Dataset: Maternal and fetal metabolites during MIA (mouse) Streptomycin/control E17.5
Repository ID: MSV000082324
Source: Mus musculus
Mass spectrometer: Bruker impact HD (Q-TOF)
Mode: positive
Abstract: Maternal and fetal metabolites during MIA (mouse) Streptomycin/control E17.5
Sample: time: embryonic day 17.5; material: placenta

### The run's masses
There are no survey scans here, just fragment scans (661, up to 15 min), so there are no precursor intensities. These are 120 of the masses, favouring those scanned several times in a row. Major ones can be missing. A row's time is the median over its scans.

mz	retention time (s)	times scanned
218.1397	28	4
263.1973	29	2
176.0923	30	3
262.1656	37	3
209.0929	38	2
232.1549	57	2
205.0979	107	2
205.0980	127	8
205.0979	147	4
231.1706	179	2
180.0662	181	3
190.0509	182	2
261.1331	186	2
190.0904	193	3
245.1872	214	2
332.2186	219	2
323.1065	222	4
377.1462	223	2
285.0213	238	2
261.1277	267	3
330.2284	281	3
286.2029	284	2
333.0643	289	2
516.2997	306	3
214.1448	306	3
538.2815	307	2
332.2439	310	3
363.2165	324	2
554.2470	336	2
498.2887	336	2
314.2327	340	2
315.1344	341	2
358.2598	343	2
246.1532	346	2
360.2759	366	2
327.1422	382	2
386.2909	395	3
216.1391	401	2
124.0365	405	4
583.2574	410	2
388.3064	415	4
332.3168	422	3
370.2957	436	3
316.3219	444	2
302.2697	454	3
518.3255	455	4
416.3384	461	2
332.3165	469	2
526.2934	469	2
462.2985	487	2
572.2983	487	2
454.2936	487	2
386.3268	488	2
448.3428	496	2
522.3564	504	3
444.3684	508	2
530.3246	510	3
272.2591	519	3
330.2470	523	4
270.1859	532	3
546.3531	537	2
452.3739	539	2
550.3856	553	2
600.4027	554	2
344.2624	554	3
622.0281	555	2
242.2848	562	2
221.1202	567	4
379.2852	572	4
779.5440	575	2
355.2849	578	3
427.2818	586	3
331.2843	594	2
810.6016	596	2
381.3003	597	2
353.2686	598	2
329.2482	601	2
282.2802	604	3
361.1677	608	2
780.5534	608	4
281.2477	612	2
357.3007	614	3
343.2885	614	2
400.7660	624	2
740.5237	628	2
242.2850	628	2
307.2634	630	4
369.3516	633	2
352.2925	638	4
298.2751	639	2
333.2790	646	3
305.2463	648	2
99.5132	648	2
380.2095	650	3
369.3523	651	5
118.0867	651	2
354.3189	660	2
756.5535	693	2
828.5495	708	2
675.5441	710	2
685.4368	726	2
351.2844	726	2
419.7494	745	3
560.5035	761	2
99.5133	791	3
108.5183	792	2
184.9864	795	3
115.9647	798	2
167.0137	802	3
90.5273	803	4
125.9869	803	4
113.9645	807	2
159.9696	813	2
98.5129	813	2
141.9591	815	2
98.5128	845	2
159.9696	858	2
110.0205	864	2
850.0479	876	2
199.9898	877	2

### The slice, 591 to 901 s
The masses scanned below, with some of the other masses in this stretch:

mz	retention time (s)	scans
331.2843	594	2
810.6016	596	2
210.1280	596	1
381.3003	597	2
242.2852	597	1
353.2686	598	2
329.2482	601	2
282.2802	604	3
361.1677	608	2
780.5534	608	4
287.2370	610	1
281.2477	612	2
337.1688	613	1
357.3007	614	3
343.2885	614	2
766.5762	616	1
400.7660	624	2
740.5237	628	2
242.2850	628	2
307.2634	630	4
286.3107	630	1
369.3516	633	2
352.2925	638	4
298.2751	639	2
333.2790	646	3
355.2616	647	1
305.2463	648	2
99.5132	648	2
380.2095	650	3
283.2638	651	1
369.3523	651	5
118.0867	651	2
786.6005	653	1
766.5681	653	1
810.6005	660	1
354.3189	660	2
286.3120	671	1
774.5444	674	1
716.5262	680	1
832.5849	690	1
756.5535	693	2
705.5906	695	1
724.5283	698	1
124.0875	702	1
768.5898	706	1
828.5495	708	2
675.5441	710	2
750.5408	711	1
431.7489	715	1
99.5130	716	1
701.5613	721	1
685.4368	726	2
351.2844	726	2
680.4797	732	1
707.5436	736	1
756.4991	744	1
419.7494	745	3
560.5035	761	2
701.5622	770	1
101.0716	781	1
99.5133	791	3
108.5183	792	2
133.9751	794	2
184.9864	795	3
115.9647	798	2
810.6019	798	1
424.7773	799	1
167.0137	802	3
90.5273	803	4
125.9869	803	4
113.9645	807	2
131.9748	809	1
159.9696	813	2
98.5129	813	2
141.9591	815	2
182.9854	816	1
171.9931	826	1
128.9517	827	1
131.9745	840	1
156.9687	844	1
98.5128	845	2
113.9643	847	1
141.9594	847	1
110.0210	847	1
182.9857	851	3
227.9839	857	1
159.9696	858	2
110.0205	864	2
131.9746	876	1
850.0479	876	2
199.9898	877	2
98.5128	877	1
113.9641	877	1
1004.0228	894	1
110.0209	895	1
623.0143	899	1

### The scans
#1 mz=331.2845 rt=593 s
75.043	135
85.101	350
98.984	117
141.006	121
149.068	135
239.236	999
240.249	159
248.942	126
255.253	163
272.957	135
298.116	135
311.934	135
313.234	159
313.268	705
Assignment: Likely formula C19H38O4 ([M+H]+, ion C19H39O4+). Some main peaks are unassigned, so the spectrum may be mixed.

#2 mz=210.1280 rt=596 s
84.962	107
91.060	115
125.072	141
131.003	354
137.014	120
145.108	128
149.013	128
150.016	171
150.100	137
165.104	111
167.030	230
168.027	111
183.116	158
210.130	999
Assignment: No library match. No formula scored well. Precursor loses HCN to 183.116.

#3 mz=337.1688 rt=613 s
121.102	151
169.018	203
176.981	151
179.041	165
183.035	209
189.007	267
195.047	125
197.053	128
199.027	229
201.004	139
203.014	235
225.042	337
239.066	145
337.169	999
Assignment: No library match. No formula scored well.

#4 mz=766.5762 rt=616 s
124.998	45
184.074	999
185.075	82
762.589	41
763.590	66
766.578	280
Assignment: ether phosphatidylcholine; PC O-36:5; C44H80NO7P; [M+H]+. Sum composition; the individual chains are not resolved.
Peak formulas, by exact mass:
  184.074 = C5H15NO4P+
  766.578 = C44H81NO7P+ (precursor)

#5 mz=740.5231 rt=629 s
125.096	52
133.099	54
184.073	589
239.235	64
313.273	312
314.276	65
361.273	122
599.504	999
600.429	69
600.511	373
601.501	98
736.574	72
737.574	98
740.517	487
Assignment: The ion is C41H75NO8P+. Likely class: Glycerophospholipids. A better scan would help confirm this.
Peak formulas, by exact mass:
  125.096 = C8H13O+
  184.073 = C5H15NO4P+
  599.504 = C39H67O4+
  600.511 = C35H71NO4P+
  740.517 = C41H75NO8P+ (precursor)

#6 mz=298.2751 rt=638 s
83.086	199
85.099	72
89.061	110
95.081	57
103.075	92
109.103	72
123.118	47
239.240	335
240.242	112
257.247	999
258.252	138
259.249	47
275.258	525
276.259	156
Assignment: The ion is C18H36NO2+. Another ion of the same compound would help confirm this.
Peak formulas, by exact mass:
  83.086 = C6H11+
  103.075 = C5H11O2+
  123.118 = C9H15+
  257.247 = C16H33O2+

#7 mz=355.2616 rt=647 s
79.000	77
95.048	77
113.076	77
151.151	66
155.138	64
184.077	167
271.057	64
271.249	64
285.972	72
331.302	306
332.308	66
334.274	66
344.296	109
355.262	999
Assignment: The ion is C22H36NaO2+. Another ion of the same compound would help confirm this.

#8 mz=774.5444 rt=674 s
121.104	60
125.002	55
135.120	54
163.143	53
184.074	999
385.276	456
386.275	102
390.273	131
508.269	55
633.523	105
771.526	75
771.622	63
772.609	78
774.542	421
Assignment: The ion is C45H77NO7P+. Likely class: Glycerophospholipids.
Peak formulas, by exact mass:
  184.074 = C5H15NO4P+
  385.276 = C25H37O3+
  774.542 = C45H77NO7P+ (precursor)

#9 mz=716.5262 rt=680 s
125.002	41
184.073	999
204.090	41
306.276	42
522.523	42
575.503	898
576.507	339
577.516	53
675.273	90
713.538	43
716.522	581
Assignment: The ion is C39H75NO8P+. Likely class: Glycerophospholipids.
Peak formulas, by exact mass:
  184.073 = C5H15NO4P+
  575.503 = C37H67O4+
  716.522 = C39H75NO8P+ (precursor)

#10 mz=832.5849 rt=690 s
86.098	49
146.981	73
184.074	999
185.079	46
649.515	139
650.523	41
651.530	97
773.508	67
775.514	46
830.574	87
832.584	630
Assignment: Likely formula C48H82NO8P ([M+H]+, ion C48H83NO8P+). Likely class: Glycerophospholipids.
Peak formulas, by exact mass:
  184.074 = C5H15NO4P+
  832.584 = C48H83NO8P+ (precursor)

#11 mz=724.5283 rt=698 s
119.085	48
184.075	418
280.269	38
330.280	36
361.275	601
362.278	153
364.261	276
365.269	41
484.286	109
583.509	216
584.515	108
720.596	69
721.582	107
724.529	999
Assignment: The ion is C41H75NO7P+.
Peak formulas, by exact mass:
  184.075 = C5H15NO4P+
  330.280 = C22H36NO+
  361.275 = C23H37O3+
  364.261 = C18H39NO4P+
  365.269 = C22H37O4+
  484.286 = C25H43NO6P+
  583.509 = C39H67O3+
  724.529 = C41H75NO7P+ (precursor)

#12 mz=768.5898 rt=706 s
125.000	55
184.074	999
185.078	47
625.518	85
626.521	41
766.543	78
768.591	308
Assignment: [M+H]+ of PC O-36:4, C44H82NO7P (rule-based lipid annotation). Sum composition; the individual chains are not resolved.
Peak formulas, by exact mass:
  125.000 = C2H6O4P+
  184.074 = C5H15NO4P+
  768.591 = C44H83NO7P+ (precursor)

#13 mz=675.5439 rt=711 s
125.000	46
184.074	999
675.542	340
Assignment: Level 3: SM 32:1;O2 | C37H75N2O6P | [M+H]+.
Peak formulas, by exact mass:
  125.000 = C2H6O4P+
  184.074 = C5H15NO4P+
  675.542 = C37H76N2O6P+ (precursor)

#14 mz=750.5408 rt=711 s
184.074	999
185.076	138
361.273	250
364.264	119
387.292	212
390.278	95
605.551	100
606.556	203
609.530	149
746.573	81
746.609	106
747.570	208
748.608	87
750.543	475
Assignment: The ion is C43H77NO7P+. Likely class: Glycerophospholipids.
Peak formulas, by exact mass:
  184.074 = C5H15NO4P+
  361.273 = C23H37O3+
  387.292 = C25H39O3+
  390.278 = C20H41NO4P+
  605.551 = C39H73O4+
  750.543 = C43H77NO7P+ (precursor)

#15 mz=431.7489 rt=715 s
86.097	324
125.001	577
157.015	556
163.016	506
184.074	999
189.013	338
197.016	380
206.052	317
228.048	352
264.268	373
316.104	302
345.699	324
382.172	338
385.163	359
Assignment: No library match. No formula scored well. Low-mass fragments fit 86.097 C5H12N+.

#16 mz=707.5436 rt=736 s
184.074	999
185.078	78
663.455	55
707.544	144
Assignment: Likely the lipid PC 30:0 (C38H76NO8P, [M+H]+). The selected precursor is its M+1 isotope peak.

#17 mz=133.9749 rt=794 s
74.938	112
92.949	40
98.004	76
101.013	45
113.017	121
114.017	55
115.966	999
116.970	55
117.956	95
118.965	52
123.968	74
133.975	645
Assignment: Likely inorganic or metal-containing ion.

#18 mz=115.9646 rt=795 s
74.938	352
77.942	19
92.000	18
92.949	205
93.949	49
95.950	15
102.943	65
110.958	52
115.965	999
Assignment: Likely inorganic or metal-containing ion.

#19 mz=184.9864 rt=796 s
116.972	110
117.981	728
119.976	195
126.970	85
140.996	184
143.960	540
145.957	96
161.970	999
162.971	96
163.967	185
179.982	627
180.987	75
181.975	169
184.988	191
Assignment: Likely inorganic or metal-containing ion.

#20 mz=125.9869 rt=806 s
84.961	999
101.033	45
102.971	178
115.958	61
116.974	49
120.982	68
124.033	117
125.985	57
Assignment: Likely inorganic or metal-containing ion.

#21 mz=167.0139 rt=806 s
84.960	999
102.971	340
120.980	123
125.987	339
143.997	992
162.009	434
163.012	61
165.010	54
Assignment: Likely inorganic or metal-containing ion.

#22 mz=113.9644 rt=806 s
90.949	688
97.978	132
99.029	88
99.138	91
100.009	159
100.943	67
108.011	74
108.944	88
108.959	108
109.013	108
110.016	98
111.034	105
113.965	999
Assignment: Likely inorganic or metal-containing ion. A better scan would help confirm this.

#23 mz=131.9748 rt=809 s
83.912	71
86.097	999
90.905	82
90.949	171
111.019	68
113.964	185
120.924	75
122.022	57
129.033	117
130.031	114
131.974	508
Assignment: Probably not a sample metabolite as such: iron adduct ion, FeC2H6NO2+. A better scan would help confirm this.

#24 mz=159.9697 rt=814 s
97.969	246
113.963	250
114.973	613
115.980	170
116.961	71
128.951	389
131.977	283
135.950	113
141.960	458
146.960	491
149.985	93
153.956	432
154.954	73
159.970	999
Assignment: Likely inorganic or metal-containing ion.

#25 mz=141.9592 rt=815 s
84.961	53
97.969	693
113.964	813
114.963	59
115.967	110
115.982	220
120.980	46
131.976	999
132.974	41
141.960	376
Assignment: Likely inorganic or metal-containing ion.

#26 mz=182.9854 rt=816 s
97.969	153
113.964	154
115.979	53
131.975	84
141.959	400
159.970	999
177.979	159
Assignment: Likely inorganic or metal-containing ion.

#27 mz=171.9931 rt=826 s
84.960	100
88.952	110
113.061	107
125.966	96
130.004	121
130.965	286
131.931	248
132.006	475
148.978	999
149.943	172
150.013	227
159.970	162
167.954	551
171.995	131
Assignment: Likely inorganic or metal-containing ion.

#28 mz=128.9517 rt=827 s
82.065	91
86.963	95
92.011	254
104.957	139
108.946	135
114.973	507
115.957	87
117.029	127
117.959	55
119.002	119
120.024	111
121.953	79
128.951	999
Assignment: Likely inorganic or metal-containing ion. A better scan would help confirm this.

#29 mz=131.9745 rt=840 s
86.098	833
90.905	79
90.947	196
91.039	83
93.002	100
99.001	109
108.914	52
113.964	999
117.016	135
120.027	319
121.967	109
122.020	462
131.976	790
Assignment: Probably not a sample metabolite as such: iron adduct ion, FeC2H6NO2+. A better scan would help confirm this.

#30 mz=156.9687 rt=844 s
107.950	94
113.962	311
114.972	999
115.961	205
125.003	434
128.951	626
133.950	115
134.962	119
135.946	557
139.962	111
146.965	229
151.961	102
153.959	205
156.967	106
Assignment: Likely inorganic or metal-containing ion.

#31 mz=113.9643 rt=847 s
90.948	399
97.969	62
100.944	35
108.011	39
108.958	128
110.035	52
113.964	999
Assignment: Likely inorganic or metal-containing ion.

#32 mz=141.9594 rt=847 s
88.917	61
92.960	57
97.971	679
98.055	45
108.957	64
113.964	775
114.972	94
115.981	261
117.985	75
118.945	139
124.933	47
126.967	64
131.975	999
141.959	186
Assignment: Likely inorganic or metal-containing ion.

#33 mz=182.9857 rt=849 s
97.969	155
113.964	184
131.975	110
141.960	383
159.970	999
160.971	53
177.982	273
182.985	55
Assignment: Likely inorganic or metal-containing ion.

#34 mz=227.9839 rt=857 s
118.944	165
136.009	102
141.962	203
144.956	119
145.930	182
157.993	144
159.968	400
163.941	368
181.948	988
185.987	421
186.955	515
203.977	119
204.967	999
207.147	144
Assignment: Likely inorganic or metal-containing ion.

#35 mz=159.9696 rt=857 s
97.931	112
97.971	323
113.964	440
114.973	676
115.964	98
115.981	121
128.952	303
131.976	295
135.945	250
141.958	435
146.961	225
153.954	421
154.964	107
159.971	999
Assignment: Likely inorganic or metal-containing ion.

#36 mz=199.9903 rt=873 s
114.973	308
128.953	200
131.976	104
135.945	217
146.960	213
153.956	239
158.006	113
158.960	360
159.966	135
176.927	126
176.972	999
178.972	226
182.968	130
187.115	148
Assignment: Likely inorganic or metal-containing ion.

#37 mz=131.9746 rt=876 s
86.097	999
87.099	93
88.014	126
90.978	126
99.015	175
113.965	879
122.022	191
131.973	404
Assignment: Likely inorganic or metal-containing ion. A better scan would help confirm this.

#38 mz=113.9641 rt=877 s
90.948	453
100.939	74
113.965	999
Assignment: Probably not a sample metabolite as such: iron adduct ion, FeC2H4NO+. A better scan would help confirm this.

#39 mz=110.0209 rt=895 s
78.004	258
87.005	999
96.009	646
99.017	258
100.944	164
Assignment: Likely inorganic or metal-containing ion. A better scan would help confirm this.

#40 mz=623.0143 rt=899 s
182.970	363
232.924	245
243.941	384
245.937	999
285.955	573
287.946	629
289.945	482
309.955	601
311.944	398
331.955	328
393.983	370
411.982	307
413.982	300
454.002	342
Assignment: Likely inorganic or metal-containing ion.

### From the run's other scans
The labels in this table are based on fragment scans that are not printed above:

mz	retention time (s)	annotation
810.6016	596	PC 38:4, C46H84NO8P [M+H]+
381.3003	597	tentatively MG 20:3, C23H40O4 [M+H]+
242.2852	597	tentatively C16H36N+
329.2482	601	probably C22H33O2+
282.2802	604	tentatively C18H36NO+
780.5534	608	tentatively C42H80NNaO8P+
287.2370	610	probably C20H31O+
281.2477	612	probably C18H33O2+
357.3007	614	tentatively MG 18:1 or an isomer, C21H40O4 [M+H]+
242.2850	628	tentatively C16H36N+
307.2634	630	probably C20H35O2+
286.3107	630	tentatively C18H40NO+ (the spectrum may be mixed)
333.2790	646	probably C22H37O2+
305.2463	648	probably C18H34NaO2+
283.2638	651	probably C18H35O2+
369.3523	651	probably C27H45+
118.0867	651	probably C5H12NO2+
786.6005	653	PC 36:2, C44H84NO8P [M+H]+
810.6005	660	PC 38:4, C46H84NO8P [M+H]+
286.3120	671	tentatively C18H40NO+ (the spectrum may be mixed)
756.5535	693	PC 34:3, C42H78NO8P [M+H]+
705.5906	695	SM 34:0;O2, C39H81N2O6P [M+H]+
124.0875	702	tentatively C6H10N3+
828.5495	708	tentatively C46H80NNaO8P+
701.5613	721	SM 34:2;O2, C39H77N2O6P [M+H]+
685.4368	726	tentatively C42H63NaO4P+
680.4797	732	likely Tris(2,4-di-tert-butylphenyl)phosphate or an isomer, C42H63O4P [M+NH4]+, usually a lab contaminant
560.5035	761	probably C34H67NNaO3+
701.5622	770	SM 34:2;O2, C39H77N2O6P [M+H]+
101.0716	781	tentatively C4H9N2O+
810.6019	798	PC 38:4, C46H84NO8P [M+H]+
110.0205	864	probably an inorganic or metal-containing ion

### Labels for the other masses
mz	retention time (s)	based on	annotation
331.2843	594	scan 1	probably C19H38O4 [M+H]+ (the spectrum may be mixed)
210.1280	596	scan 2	unknown
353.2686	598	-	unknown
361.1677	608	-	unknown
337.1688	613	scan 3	unknown
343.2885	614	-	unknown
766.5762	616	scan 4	PC O-36:5, C44H80NO7P [M+H]+
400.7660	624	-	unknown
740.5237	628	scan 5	probably C41H75NO8P+
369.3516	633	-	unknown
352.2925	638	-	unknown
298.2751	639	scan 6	probably C18H36NO2+
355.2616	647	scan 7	probably C22H36NaO2+
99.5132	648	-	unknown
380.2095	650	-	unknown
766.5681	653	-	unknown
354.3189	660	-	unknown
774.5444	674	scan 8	C45H77NO7P+
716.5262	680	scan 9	C39H75NO8P+
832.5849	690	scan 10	probably C48H82NO8P [M+H]+
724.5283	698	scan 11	C41H75NO7P+
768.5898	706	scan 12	PC O-36:4, C44H82NO7P [M+H]+
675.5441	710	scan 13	SM 32:1;O2, C37H75N2O6P [M+H]+
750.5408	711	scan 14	C43H77NO7P+
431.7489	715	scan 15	unknown
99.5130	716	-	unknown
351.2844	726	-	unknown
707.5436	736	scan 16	perhaps an isotope peak of C38H77NO8P+
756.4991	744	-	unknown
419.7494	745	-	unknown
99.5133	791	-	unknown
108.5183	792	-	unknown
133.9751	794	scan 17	probably an inorganic or metal-containing ion
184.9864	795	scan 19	probably an inorganic or metal-containing ion
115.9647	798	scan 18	probably an inorganic or metal-containing ion
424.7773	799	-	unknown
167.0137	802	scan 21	probably an inorganic or metal-containing ion
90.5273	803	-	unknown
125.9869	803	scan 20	probably an inorganic or metal-containing ion
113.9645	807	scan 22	probably an inorganic or metal-containing ion
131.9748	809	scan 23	probably an iron adduct ion
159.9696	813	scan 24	probably an inorganic or metal-containing ion
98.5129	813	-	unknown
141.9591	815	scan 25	probably an inorganic or metal-containing ion
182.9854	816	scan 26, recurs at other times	probably an inorganic or metal-containing ion (perhaps background, or a peak's tail)
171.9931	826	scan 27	probably an inorganic or metal-containing ion
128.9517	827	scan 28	probably an inorganic or metal-containing ion
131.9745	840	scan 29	probably an iron adduct ion
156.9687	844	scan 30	probably an inorganic or metal-containing ion
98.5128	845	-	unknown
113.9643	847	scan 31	probably an inorganic or metal-containing ion
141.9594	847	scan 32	probably an inorganic or metal-containing ion
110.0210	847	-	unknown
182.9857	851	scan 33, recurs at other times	probably an inorganic or metal-containing ion (perhaps background, or a peak's tail)
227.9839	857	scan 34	probably an inorganic or metal-containing ion
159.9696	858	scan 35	probably an inorganic or metal-containing ion
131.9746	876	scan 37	probably an inorganic or metal-containing ion
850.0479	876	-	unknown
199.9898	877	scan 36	probably an inorganic or metal-containing ion
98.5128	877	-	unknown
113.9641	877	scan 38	probably an iron adduct ion
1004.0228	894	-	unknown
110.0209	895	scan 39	probably an inorganic or metal-containing ion
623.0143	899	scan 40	probably an inorganic or metal-containing ion